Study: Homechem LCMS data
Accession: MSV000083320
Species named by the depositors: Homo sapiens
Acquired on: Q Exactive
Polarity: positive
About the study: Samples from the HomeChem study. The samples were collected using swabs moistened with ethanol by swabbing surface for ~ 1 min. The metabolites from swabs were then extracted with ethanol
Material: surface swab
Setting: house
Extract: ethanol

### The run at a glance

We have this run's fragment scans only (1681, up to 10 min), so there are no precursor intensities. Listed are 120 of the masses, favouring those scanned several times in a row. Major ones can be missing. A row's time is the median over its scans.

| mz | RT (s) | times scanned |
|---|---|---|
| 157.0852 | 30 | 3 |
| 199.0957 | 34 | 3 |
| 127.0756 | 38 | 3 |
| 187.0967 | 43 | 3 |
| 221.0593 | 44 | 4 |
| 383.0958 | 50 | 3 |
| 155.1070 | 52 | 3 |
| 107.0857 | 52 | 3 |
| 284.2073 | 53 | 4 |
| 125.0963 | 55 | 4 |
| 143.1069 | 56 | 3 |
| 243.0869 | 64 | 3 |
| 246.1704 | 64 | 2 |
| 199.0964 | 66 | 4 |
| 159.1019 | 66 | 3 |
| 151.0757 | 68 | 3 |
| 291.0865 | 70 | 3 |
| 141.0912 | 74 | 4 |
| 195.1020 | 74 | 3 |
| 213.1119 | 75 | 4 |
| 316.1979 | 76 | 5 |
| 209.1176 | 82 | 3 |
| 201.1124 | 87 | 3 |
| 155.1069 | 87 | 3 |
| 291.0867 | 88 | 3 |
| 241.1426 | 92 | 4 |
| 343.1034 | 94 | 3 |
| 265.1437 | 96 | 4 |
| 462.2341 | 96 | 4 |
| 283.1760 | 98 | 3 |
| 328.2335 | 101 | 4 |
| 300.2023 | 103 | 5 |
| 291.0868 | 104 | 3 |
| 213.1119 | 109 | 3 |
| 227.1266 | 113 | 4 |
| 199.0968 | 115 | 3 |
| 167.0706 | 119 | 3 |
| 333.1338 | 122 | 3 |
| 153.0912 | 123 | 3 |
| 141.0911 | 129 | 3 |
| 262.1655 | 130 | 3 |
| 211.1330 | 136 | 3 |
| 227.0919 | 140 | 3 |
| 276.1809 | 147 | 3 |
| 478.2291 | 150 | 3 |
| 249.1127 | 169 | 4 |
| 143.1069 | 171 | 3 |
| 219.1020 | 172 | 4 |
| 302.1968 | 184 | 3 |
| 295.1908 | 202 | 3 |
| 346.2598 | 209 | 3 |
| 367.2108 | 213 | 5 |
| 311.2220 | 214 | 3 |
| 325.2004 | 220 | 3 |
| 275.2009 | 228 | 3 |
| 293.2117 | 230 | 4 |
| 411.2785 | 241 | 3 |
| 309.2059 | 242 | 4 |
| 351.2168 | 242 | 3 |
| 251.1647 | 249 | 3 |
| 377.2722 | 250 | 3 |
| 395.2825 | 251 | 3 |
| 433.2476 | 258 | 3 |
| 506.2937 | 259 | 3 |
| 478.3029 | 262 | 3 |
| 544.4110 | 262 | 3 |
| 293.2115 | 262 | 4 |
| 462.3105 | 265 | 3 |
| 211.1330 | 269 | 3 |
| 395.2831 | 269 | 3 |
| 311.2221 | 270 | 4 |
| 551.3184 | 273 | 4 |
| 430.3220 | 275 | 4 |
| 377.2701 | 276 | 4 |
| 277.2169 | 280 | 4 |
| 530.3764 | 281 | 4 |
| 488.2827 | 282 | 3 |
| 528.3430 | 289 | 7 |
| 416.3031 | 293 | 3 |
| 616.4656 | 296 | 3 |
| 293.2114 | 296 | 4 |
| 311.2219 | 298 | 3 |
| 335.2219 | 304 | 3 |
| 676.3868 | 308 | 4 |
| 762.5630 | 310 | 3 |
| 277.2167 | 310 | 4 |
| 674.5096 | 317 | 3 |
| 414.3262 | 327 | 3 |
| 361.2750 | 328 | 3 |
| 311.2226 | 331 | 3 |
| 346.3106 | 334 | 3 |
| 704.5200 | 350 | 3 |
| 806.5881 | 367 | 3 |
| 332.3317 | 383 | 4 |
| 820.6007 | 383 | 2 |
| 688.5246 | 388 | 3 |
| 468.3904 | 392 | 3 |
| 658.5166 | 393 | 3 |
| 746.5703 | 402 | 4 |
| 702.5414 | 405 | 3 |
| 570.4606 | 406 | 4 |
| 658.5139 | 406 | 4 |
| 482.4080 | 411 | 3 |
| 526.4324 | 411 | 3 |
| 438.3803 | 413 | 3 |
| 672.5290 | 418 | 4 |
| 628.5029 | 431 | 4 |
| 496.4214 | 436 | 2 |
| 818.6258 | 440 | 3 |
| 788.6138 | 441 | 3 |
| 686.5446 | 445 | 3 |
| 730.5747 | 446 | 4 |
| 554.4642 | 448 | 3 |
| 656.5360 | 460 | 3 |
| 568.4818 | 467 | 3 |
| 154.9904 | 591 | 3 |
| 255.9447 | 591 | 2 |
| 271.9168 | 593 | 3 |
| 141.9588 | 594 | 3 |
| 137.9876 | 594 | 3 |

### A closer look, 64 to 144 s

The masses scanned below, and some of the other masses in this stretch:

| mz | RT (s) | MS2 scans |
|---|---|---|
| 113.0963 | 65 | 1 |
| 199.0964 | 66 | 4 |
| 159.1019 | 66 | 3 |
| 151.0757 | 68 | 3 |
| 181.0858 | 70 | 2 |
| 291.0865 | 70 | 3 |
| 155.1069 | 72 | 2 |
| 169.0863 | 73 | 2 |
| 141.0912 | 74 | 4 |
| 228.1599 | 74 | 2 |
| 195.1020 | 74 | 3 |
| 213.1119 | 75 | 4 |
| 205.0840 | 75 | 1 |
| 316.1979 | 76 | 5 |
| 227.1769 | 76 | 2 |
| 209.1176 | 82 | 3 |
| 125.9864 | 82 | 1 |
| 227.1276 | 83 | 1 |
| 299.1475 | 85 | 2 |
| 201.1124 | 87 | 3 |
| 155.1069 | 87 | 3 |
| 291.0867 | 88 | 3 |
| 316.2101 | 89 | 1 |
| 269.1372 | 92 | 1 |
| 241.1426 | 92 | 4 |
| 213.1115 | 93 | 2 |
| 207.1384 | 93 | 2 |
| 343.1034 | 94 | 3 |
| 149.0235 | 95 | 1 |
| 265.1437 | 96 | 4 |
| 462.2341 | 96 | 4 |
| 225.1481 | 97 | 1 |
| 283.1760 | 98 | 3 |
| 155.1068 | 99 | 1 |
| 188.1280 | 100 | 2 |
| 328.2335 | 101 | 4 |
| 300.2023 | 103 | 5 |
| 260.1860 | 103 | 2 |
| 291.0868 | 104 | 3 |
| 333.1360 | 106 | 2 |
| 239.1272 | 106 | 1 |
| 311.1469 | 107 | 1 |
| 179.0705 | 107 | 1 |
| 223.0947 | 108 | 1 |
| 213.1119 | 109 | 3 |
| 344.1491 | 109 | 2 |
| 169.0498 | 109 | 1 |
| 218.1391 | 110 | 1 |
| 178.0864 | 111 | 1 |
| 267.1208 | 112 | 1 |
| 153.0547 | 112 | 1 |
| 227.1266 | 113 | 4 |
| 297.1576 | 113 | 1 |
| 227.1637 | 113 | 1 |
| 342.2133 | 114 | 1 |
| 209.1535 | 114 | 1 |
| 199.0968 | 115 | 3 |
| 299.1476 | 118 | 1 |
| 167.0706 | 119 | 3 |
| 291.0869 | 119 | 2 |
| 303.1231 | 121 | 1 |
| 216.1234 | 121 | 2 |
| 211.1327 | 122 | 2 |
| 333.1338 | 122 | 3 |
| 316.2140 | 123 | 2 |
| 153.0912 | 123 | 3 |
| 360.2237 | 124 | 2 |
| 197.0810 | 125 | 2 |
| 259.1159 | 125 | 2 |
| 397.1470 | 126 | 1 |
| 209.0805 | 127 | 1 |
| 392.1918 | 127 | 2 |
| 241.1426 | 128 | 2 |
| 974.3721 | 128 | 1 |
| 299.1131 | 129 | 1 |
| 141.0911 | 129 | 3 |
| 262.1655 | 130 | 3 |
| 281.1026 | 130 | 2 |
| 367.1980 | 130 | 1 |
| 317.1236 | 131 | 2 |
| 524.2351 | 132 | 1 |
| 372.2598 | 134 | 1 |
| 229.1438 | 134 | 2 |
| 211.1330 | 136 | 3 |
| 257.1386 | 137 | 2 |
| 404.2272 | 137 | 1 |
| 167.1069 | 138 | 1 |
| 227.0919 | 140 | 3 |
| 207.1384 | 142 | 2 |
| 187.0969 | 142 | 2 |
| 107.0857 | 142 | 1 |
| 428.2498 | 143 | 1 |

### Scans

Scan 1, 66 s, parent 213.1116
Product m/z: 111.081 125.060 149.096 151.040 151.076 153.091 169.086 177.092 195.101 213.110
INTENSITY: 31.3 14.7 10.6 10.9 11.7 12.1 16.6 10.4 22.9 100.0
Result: Neutral losses: H2O to 195.101, C2H4O2 to 153.091, CH2O2 + H2O to 149.096. Small ions: 125.060 C7H9O2+, 111.081 C7H11O+.

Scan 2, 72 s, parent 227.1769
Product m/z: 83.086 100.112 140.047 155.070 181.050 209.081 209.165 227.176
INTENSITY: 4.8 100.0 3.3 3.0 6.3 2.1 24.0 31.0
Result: Tentatively 1,8-diazacyclotetradecane-2,7-dione, O=C1CCCCC(=O)NCCCCCCN1 (C12H22N2O2, [M+H]+).
Peak formulas, by exact mass:
- 83.086 C6H11+
- 100.112 C6H14N+
- 209.165 C12H21N2O+ (loss of H2O)
- 227.176 C12H23N2O2+ precursor
Possible structures for C12H22N2O2 [M+H]+ (probability):
- 0.63 1,8-diazacyclotetradecane-2,7-dione, O=C1CCCCC(=O)NCCCCCCN1
- 0.37 not listed

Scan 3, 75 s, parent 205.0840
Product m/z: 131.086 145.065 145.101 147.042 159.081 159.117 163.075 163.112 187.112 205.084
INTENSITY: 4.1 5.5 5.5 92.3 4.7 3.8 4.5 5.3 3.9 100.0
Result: Tentative composition C10H14NaO3+.
Peak formulas, by exact mass:
- 131.086 C10H11+
- 145.065 C10H9O+
- 147.042 C7H8NaO2+ (loss of C3H6O)
- 163.075 C10H11O2+
- 205.084 C10H14NaO3+ precursor
Possible structures for C10H14O3 [M+Na]+ (probability):
- 0.09 2,2,6-trimethyl-7,7a-dihydro-3aH-1,3-benzodioxol-4-one, CC1=CC(=O)C2OC(C)(C)OC2C1
- 0.07 2,2-dimethyl-4,4a,8,8a-tetrahydro-1,3-benzodioxin-5-one, CC1(C)OCC2C(=O)C=CCC2O1
- 0.06 5-[(4S)-2,2-dimethyl-1,3-dioxolan-4-yl]penta-2,4-dienal, CC1(C)OCC(C=CC=CC=O)O1
- 0.04 2,2,3a-trimethyl-4,7a-dihydro-1,3-benzodioxol-5-one, CC1(C)OC2C=CC(=O)CC2(C)O1
- 0.03 2,2,7a-trimethyl-3a,4-dihydro-1,3-benzodioxol-5-one, CC1(C)OC2CC(=O)C=CC2(C)O1
- 0.71 not listed

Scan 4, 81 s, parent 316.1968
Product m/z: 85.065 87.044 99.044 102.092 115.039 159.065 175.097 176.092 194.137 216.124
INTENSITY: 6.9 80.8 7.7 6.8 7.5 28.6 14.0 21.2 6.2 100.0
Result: Small ions: 115.039 C5H7O3+, 102.092 C5H12NO+, 99.044 C5H7O2+, 87.044 C4H7O2+, 85.065 C5H9O+.

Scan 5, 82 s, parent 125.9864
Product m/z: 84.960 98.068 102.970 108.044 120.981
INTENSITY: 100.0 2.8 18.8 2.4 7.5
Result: Reads as calcium adduct ion (CaC3H4NO2+).

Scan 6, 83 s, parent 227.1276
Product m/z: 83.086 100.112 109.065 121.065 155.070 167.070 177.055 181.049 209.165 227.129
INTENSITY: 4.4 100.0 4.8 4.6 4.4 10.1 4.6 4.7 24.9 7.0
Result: Ion C12H19O4+, likely [M+H]+ of C12H18O4; structure open. Much of the strong signal is not assigned to this ion.

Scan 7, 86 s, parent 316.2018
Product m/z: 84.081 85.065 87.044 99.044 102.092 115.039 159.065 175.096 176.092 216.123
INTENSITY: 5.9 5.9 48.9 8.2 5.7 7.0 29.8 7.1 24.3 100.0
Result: Small ions: 115.039 C5H7O3+, 102.092 C5H12NO+, 99.044 C5H7O2+, 87.044 C4H7O2+, 85.065 C5H9O+, 84.081 C5H10N+.

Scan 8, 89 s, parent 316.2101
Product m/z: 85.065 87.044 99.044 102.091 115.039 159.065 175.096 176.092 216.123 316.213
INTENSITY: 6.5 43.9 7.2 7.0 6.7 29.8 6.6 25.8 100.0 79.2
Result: Small ions: 115.039 C5H7O3+, 102.091 C5H12NO+, 99.044 C5H7O2+, 87.044 C4H7O2+, 85.065 C5H9O+.

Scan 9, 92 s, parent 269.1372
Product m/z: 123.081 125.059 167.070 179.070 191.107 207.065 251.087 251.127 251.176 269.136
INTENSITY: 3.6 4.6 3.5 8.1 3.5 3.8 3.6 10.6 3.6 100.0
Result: Tentative composition C12H22NaO5+. A better scan would help confirm this.
Peak formulas, by exact mass:
- 123.081 C8H11O+
- 125.059 C7H9O2+
- 167.070 C9H11O3+
- 191.107 C12H15O2+
- 251.127 C12H20NaO4+ (loss of H2O)
- 269.136 C12H22NaO5+ precursor

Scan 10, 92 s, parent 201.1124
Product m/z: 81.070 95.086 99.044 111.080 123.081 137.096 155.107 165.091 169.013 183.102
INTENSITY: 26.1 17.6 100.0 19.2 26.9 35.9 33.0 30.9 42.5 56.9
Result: Ion C10H17O4+, likely [M+H]+ of C10H16O4; structure open.
Peak formulas, by exact mass:
- 81.070 C6H9+
- 95.086 C7H11+
- 99.044 C5H7O2+
- 111.080 C7H11O+ (loss of C3H6O3)
- 123.081 C8H11O+ (loss of C2H6O3)
- 137.096 C9H13O+ (loss of CH2O2 + H2O)
- 155.107 C9H15O2+ (loss of CH2O2)
- 165.091 C10H13O2+ (loss of 2 H2O)
- 183.102 C10H15O3+ (loss of H2O)
Possible structures for C10H16O4 [M+H]+ (probability):
- 0.31 6,9-dioxo-decanoic acid, CC(=O)CCC(=O)CCCCC(=O)O
- 0.69 not listed

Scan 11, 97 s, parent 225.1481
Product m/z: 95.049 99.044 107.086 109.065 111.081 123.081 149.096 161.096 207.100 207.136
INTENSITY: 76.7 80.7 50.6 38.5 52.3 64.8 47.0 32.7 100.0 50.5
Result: Ion C13H21O3+, likely [M+H]+ of C13H20O3; structure open.
Peak formulas, by exact mass:
- 95.049 C6H7O+
- 99.044 C5H7O2+
- 107.086 C8H11+
- 109.065 C7H9O+
- 111.081 C7H11O+
- 123.081 C8H11O+
- 149.096 C10H13O+ (loss of C3H8O2)
- 161.096 C11H13O+

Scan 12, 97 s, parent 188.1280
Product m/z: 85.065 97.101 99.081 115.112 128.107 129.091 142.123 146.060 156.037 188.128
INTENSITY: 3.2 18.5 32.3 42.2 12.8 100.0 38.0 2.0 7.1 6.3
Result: Tentatively 2-amino-4-oxononanoic acid, CCCCCC(=O)CC(N)C(=O)O (C9H17NO3, [M+H]+). Likely class: Carboxylic acids and derivatives.
Peak formulas, by exact mass:
- 97.101 C7H13+ (loss of C2H5NO3)
- 99.081 C6H11O+ (loss of C3H7NO2)
- 115.112 C7H15O+ (loss of C2H3NO2)
- 128.107 C7H14NO+ (loss of C2H4O2)
- 129.091 C7H13O2+ (loss of C2H5NO)
- 142.123 C8H16NO+ (loss of CH2O2)
- 188.128 C9H18NO3+ precursor
Possible structures for C9H17NO3 [M+H]+ (probability):
- 0.52 2-amino-4-oxononanoic acid, CCCCCC(=O)CC(N)C(=O)O
- 0.48 not listed

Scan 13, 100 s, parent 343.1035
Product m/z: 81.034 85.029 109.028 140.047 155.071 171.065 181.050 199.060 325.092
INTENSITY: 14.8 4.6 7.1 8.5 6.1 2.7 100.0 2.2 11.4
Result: Tentatively COc1cc(C(=O)OCC2OC(O)C(O)C(O)C2O)cc(OC)c1O or a related isomer (C15H20O10, [M+H-H2O]+). Likely class: Tannins.
Peak formulas, by exact mass:
- 81.034 C5H5O+
- 85.029 C4H5O2+
- 109.028 C6H5O2+
- 155.071 C8H11O3+
- 181.050 C9H9O4+
- 325.092 C15H17O8+ (loss of H2O)

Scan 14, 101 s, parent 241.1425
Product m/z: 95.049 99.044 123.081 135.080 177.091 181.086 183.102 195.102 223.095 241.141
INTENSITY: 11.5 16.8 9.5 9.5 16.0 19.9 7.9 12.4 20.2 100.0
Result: Neutral losses: C2H6O to 195.102. Small ions: 135.080 C9H11O+, 123.081 C8H11O+, 99.044 C5H7O2+, 95.049 C6H7O+.

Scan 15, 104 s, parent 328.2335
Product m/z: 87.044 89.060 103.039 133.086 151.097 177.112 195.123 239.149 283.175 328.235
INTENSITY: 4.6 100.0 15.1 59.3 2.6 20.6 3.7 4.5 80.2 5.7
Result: Tentatively CCOCCOCCOCCOCCOCCOCCO (C14H30O7, [M+NH4]+). Likely class: Organooxygen compounds.
Peak formulas, by exact mass:
- 87.044 C4H7O2+
- 89.060 C4H9O2+
- 103.039 C4H7O3+
- 133.086 C6H13O3+
- 177.112 C8H17O4+
- 239.149 C10H23O6+ (loss of C4H11NO)
- 283.175 C12H27O7+ (loss of C2H7N)
- 328.235 C14H34NO7+ precursor
Possible structures for C14H30O7 [M+NH4]+ (probability):
- 0.63 CCOCCOCCOCCOCCOCCOCCO
- 0.37 not listed

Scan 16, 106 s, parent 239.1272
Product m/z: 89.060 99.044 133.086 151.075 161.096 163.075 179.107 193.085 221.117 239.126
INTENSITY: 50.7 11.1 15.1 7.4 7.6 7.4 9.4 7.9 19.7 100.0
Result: Neutral losses: H2O to 221.117, C2H6O to 193.085. Tentative formulas, best first: C13H19O4+, score 0.88. If C13H19O4+: assigned product ions: 221.117 C13H17O3+, 193.085 C11H13O3+, 179.107 C11H15O2+, 163.075 C10H11O2+, 161.096 C11H13O+, 151.075 C9H11O2+, 133.086 C6H13O3+, 99.044 C5H7O2+, 89.060 C4H9O2+. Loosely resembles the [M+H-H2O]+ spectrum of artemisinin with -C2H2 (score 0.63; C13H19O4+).

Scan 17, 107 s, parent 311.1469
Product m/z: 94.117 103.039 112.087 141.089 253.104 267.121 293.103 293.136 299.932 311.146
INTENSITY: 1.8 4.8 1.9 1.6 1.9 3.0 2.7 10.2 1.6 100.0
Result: Tentative composition C14H24NaO6+.
Peak formulas, by exact mass:
- 103.039 C4H7O3+
- 141.089 C6H14NaO2+
- 253.104 C11H18NaO5+ (loss of C3H6O)
- 267.121 C12H20NaO5+ (loss of C2H4O)
- 293.136 C14H22NaO5+ (loss of H2O)
- 311.146 C14H24NaO6+ precursor

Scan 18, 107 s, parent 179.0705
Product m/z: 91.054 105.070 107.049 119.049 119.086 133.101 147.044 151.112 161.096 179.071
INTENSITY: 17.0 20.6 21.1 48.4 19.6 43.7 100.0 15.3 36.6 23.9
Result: Tentatively Methyl 4-hydroxycinnamate, COC(=O)C=Cc1ccc(O)cc1 or a related isomer (C10H10O3, [M+H]+).
Peak formulas, by exact mass:
- 91.054 C7H7+ (loss of C3H4O3)
- 105.070 C8H9+ (loss of C2H2O3)
- 107.049 C7H7O+ (loss of C3H4O2)
- 119.049 C8H7O+ (loss of C2H4O2)
- 147.044 C9H7O2+ (loss of CH4O)
- 179.071 C10H11O3+ precursor
Possible structures for C10H10O3 [M+H]+ (probability):
- 0.34 Methyl 4-hydroxycinnamate, COC(=O)C=Cc1ccc(O)cc1
- 0.07 Coniferyl aldehyde, COc1cc(C=CC=O)ccc1O
- 0.59 not listed

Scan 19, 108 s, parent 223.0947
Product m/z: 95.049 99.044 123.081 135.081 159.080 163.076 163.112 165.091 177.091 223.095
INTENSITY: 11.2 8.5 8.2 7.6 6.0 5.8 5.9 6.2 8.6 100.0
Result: Ion C10H16NaO4+, likely [M+Na]+ of C10H16O4; structure open.
Peak formulas, by exact mass:
- 95.049 C6H7O+
- 99.044 C5H7O2+
- 123.081 C8H11O+
- 135.081 C9H11O+
- 163.076 C10H11O2+
- 165.091 C10H13O2+
- 223.095 C10H16NaO4+ precursor

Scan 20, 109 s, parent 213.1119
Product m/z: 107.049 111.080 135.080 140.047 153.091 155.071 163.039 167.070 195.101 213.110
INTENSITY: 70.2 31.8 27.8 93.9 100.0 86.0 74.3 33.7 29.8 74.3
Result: Neutral losses: H2O to 195.101, C2H6O to 167.070, C2H4O2 to 153.091. Tentative formulas, best first: C11H17O4+, score 0.90. If C11H17O4+: assigned product ions: 195.101 C11H15O3+, 167.070 C9H11O3+, 155.071 C8H11O3+, 153.091 C9H13O2+, 135.080 C9H11O+, 111.080 C7H11O+, 107.049 C7H7O+.

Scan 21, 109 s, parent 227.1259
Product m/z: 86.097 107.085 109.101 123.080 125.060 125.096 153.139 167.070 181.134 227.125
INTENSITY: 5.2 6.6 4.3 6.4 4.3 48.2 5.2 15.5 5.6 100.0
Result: Small ions: 153.139 C9H17N2+, 125.096 C8H13O+, 125.060 C7H9O2+, 123.080 C8H11O+, 109.101 C8H13+, 107.085 C8H11+, 86.097 C5H12N+.

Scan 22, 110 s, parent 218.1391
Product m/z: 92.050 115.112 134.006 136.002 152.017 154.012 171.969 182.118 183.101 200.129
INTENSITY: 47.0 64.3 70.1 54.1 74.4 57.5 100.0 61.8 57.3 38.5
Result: Appears at about the same time as scan 19, and together they fit one molecule, C10H16O4, as [M+Na]+ there and [M+NH4]+ here. So this ion is probably C10H20NO4+.

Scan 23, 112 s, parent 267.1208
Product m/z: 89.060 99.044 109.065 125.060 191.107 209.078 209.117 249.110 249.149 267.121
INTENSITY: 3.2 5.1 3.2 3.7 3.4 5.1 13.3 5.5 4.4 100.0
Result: Ion C12H20NaO5+, likely [M+Na]+ of C12H20O5; structure open.
Peak formulas, by exact mass:
- 89.060 C4H9O2+
- 99.044 C5H7O2+
- 109.065 C7H9O+
- 125.060 C7H9O2+
- 191.107 C12H15O2+
- 209.078 C9H14NaO4+ (loss of C3H6O)
- 209.117 C12H17O3+
- 249.110 C12H18NaO4+ (loss of H2O)
- 267.121 C12H20NaO5+ precursor

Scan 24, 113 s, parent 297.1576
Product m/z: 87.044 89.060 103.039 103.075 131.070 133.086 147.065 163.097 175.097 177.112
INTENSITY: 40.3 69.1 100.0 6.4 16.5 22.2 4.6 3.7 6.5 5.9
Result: Reads as magnesium adduct ion (MgC17H23NO2+).

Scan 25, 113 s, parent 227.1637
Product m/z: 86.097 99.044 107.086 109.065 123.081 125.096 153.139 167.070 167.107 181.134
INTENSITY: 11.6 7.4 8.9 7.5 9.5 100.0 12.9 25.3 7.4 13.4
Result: Small ions: 153.139 C9H17N2+, 125.096 C8H13O+, 123.081 C8H11O+, 109.065 C7H9O+, 107.086 C8H11+.

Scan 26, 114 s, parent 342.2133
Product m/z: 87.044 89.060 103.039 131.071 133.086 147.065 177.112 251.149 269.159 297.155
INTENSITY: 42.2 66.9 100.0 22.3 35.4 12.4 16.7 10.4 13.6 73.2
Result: Tentatively CCOC(=O)COCCOCCOCCOCCOCCO or a related isomer (C14H28O8, [M+NH4]+).
Peak formulas, by exact mass:
- 87.044 C4H7O2+
- 89.060 C4H9O2+
- 103.039 C4H7O3+
- 131.071 C6H11O3+
- 133.086 C6H13O3+
- 147.065 C6H11O4+
- 177.112 C8H17O4+
- 251.149 C11H23O6+ (loss of C3H9NO2)
- 269.159 C11H25O7+ (loss of C3H7NO)
- 297.155 C12H25O8+ (loss of C2H7N)
Possible structures for C14H28O8 [M+NH4]+ (probability):
- 0.42 CCOC(=O)COCCOCCOCCOCCOCCO
- 0.58 not listed

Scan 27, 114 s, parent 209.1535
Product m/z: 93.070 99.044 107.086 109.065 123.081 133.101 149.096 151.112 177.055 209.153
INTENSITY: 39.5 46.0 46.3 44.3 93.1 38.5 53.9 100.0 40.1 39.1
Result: Ion C13H21O2+, likely [M+H]+ of C13H20O2; structure open.
Peak formulas, by exact mass:
- 93.070 C7H9+
- 99.044 C5H7O2+
- 107.086 C8H11+
- 109.065 C7H9O+
- 123.081 C8H11O+ (loss of C5H10O)
- 133.101 C10H13+ (loss of C3H8O2)
- 149.096 C10H13O+ (loss of C3H8O)
- 151.112 C10H15O+ (loss of C3H6O)
- 209.153 C13H21O2+ precursor

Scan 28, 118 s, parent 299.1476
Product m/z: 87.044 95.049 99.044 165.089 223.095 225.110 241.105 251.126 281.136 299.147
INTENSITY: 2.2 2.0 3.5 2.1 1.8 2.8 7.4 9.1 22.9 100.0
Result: Ion C13H24NaO6+, likely [M+Na]+ of C13H24O6; structure open.
Peak formulas, by exact mass:
- 87.044 C4H7O2+
- 95.049 C6H7O+
- 99.044 C5H7O2+
- 165.089 C8H14NaO2+
- 223.095 C10H16NaO4+ (loss of C3H8O2)
- 225.110 C10H18NaO4+ (loss of C3H6O2)
- 241.105 C10H18NaO5+ (loss of C3H6O)
- 251.126 C12H20NaO4+ (loss of CH4O2)
- 281.136 C13H22NaO5+ (loss of H2O)
- 299.147 C13H24NaO6+ precursor

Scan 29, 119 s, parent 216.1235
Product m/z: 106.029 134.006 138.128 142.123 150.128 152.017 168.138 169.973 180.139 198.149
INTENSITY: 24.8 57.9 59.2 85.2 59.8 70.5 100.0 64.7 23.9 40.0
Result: Ion formula C10H18NO4+; adduct and structure open.

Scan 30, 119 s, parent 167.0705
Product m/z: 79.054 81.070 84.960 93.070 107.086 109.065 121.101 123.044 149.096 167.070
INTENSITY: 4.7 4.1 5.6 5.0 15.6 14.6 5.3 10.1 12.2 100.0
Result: Ion C9H11O3+, likely [M+H]+ of C9H10O3; structure open.
Peak formulas, by exact mass:
- 79.054 C6H7+ (loss of C3H4O3)
- 81.070 C6H9+ (loss of C3H2O3)
- 93.070 C7H9+ (loss of C2H2O3)
- 109.065 C7H9O+ (loss of C2H2O2)
- 123.044 C7H7O2+ (loss of C2H4O)
- 167.070 C9H11O3+ precursor

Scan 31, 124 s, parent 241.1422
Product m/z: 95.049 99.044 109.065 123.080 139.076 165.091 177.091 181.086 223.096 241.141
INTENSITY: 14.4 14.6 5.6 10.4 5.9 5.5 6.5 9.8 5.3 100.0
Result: Small ions: 139.076 C8H11O2+, 123.080 C8H11O+, 109.065 C7H9O+, 99.044 C5H7O2+, 95.049 C6H7O+.

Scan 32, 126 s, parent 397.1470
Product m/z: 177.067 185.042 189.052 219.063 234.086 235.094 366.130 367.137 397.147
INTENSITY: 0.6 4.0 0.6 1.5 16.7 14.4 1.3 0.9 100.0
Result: Tentatively Dihydrosyringin, COc1cc(CCCO)cc(OC)c1OC1OC(CO)C(O)C(O)C1O or a related isomer (C17H26O9, [M+Na]+). Likely class: Organooxygen compounds.
Peak formulas, by exact mass:
- 185.042 C6H10NaO5+
- 219.063 C10H12NaO4+
- 234.086 C11H15NaO4+•
- 235.094 C11H16NaO4+
- 367.137 C16H24NaO8+ (loss of CH2O)
- 397.147 C17H26NaO9+ precursor

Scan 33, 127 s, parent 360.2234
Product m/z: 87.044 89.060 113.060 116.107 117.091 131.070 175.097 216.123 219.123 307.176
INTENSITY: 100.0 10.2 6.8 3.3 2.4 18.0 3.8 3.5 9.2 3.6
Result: Tentative composition C14H34NO9+. Another ion of the same compound would help confirm this.
Peak formulas, by exact mass:
- 87.044 C4H7O2+
- 89.060 C4H9O2+
- 113.060 C6H9O2+
- 131.070 C6H11O3+

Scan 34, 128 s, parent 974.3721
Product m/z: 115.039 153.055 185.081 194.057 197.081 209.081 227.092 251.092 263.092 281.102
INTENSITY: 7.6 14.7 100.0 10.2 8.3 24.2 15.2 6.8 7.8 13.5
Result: Tentative composition C40H64NO26+.
Peak formulas, by exact mass:
- 115.039 C5H7O3+
- 153.055 C8H9O3+
- 185.081 C9H13O4+
- 194.057 C10H10O4+•
- 197.081 C10H13O4+
- 209.081 C11H13O4+
- 227.092 C11H15O5+
- 251.092 C13H15O5+
- 263.092 C14H15O5+
- 281.102 C14H17O6+

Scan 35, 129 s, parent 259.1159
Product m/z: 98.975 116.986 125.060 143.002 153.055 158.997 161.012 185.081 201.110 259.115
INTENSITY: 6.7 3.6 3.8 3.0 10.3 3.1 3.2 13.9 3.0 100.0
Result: Small ions: 153.055 C8H9O3+, 125.060 C7H9O2+.

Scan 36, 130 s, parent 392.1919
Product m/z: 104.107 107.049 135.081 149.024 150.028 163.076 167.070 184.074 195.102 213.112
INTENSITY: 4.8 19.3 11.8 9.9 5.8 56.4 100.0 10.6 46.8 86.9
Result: Comes out with scan 32, and together they fit one molecule, C17H26O9, as [M+Na]+ there and [M+NH4]+ here. Tentatively Dihydrosyringin, COc1cc(CCCO)cc(OC)c1OC1OC(CO)C(O)C(O)C1O or a related isomer (C17H26O9, [M+NH4]+). Likely class: Organooxygen compounds.
Peak formulas, by exact mass:
- 107.049 C7H7O+
- 135.081 C9H11O+
- 149.024 C8H5O3+
- 163.076 C10H11O2+
- 167.070 C9H11O3+
- 195.102 C11H15O3+
- 213.112 C11H17O4+

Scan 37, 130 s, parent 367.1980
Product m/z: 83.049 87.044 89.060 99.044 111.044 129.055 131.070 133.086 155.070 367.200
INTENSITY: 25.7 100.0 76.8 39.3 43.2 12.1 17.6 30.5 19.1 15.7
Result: Ion C16H31O9+, likely [M+H]+ of C16H30O9; structure open.
Peak formulas, by exact mass:
- 83.049 C5H7O+
- 87.044 C4H7O2+
- 89.060 C4H9O2+
- 99.044 C5H7O2+
- 111.044 C6H7O2+
- 129.055 C6H9O3+
- 131.070 C6H11O3+
- 133.086 C6H13O3+
- 155.070 C8H11O3+
- 367.200 C16H31O9+ precursor
Possible structures for C16H30O9 [M+H]+ (probability):
- 0.40 OCCOCCOCCOC=COC=COCCOCCOCCO
- 0.06 OCCOCCOCCOC1COC2C(OCCOCCO)COC12 (in silico)
- 0.54 not listed

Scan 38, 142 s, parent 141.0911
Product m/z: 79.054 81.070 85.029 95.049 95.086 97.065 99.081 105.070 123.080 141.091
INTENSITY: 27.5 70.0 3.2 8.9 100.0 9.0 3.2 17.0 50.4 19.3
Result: Level 3: related to the [M+H]+ ion of Terrein, CC=CC1=CC(=O)C(O)C1O, with +H2 -O (-13.9793 Da). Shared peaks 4, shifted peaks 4. That gives C8H12O2 ([M+H]+). Suggests a carbonyl reduced to CH2.
Peak formulas, by exact mass:
- 79.054 C6H7+ (loss of C2H6O2)
- 81.070 C6H9+ (loss of C2H4O2)
- 95.049 C6H7O+ (loss of C2H6O)
- 95.086 C7H11+ (loss of CH2O2)
- 97.065 C6H9O+ (loss of C2H4O)
- 105.070 C8H9+ (loss of 2 H2O)
- 123.080 C8H11O+ (loss of H2O)
- 141.091 C8H13O2+ precursor

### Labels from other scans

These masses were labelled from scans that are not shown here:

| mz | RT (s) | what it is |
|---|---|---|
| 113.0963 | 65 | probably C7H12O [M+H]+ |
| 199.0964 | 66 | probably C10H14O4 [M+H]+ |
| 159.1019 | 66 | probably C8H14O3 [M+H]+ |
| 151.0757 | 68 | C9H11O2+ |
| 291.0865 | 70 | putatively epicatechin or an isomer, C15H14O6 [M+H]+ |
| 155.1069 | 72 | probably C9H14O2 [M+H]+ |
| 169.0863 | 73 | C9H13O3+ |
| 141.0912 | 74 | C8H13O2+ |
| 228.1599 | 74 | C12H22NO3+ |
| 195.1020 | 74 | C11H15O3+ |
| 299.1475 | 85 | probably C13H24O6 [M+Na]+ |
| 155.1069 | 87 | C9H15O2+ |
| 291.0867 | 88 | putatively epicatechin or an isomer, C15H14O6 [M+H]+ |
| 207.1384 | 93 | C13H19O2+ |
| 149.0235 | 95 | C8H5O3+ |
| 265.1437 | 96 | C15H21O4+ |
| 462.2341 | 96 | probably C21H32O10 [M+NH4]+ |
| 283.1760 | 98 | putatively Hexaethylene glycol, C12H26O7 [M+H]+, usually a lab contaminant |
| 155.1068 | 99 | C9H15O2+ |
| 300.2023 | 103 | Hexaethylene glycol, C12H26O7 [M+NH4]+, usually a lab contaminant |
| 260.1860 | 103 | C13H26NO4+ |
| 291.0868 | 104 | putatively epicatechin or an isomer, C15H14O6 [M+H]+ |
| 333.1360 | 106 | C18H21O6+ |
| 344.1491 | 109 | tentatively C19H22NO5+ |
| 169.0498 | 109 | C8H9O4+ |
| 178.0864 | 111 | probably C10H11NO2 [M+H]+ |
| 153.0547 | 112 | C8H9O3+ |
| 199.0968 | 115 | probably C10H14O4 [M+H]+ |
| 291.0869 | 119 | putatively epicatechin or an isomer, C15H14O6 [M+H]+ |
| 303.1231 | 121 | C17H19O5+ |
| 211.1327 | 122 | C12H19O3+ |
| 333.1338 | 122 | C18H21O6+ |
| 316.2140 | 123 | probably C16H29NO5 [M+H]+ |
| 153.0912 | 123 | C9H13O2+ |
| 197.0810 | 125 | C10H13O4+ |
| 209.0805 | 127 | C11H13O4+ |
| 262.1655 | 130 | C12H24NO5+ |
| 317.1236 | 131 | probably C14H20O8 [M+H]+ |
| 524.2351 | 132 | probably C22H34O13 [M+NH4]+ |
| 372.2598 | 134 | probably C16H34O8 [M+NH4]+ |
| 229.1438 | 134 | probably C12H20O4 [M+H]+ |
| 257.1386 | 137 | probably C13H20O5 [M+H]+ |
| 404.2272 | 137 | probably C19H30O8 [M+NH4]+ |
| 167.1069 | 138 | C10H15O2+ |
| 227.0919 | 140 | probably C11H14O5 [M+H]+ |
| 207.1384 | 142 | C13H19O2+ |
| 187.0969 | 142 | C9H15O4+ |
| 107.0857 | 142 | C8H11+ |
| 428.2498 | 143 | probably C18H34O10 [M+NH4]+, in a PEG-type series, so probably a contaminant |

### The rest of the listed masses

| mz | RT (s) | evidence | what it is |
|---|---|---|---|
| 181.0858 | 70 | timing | probably [M+H-H2O]+ of the molecule that gives 199.0964 (C10H14O4) |
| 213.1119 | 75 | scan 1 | no label |
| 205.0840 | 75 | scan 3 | tentatively C10H14NaO3+ |
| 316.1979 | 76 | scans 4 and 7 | no label |
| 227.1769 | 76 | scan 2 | tentatively 1,8-diazacyclotetradecane-2,7-dione, C12H22N2O2 [M+H]+, usually a lab contaminant |
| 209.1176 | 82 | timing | probably [M+H-H2O]+ of the molecule that gives 227.1276 (C12H18O4) |
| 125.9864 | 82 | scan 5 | probably a calcium adduct ion |
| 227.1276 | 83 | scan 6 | probably C12H18O4 [M+H]+ (the spectrum may be mixed) |
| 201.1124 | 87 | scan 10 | probably C10H16O4 [M+H]+ |
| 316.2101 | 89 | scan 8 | no label |
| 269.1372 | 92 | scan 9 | tentatively C12H22NaO5+ |
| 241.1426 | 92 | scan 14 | no label |
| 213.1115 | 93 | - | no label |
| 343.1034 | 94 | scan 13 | tentatively COc1cc(C(=O)OCC2OC(O)C(O)C(O)C2O)cc(OC)c1O or an isomer, C15H20O10 [M+H-H2O]+ |
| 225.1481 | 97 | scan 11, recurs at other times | probably C13H20O3 [M+H]+ (perhaps background, or a peak's tail) |
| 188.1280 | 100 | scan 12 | tentatively 2-amino-4-oxononanoic acid, C9H17NO3 [M+H]+ |
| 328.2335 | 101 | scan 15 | tentatively CCOCCOCCOCCOCCOCCOCCO, C14H30O7 [M+NH4]+, usually a lab contaminant |
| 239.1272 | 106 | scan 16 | no label |
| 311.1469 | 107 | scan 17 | tentatively C14H24NaO6+ |
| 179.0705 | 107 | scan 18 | tentatively Methyl 4-hydroxycinnamate or an isomer, C10H10O3 [M+H]+ |
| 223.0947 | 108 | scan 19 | probably C10H16O4 [M+Na]+ |
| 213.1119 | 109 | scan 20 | no label |
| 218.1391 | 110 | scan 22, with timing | probably [M+NH4]+ of the molecule that gives 223.0947 (C10H16O4) |
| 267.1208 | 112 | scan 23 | probably C12H20O5 [M+Na]+ |
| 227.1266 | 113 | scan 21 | no label |
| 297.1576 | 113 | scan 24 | probably a magnesium adduct ion |
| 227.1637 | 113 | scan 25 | no label |
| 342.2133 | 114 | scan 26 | tentatively CCOC(=O)COCCOCCOCCOCCOCCO or an isomer, C14H28O8 [M+NH4]+, usually a lab contaminant |
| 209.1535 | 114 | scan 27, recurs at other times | probably C13H20O2 [M+H]+ (perhaps background, or a peak's tail) |
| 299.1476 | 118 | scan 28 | probably C13H24O6 [M+Na]+ |
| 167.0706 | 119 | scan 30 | probably C9H10O3 [M+H]+ |
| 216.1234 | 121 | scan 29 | probably C10H18NO4+ |
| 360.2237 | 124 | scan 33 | tentatively C14H34NO9+ |
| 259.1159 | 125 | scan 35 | no label |
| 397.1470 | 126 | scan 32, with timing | probably [M+Na]+ of the molecule that gives 392.1918 (tentatively Dihydrosyringin or an isomer) |
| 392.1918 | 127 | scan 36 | tentatively Dihydrosyringin or an isomer, C17H26O9 [M+NH4]+ |
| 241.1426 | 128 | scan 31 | no label |
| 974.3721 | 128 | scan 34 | tentatively C40H64NO26+ |
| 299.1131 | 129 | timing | probably [M+H-H2O]+ of the molecule that gives 317.1236 (C14H20O8) |
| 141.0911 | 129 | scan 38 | probably C8H12O2 [M+H]+ |
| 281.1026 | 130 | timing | probably [M+H-2H2O]+ of the molecule that gives 317.1236 (C14H20O8) |
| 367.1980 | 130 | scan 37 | probably C16H30O9 [M+H]+ |
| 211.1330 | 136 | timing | probably [M+H-H2O]+ of the molecule that gives 229.1438 (C12H20O4) |

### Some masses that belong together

- At 66 s, 2 masses probably come from one molecule, C10H14O4: 199.0964 [M+H]+ and 181.0858 [M+H-H2O]+.
- At 83 s, 2 masses probably come from one molecule, C12H18O4: 227.1276 [M+H]+ and 209.1176 [M+H-H2O]+.
- At 108 s, 2 masses probably come from one molecule, C10H16O4: 223.0947 [M+Na]+ and 218.1391 [M+NH4]+.
- At 127 s, 2 masses probably come from one molecule, tentatively Dihydrosyringin or an isomer (C17H26O9): 392.1918 [M+NH4]+ and 397.1470 [M+Na]+.
- At 131 s, 3 masses probably come from one molecule, C14H20O8: 317.1236 [M+H]+, 299.1131 [M+H-H2O]+ and 281.1026 [M+H-2H2O]+.
- At 134 s, 2 masses probably come from one molecule, C12H20O4: 229.1438 [M+H]+ and 211.1330 [M+H-H2O]+.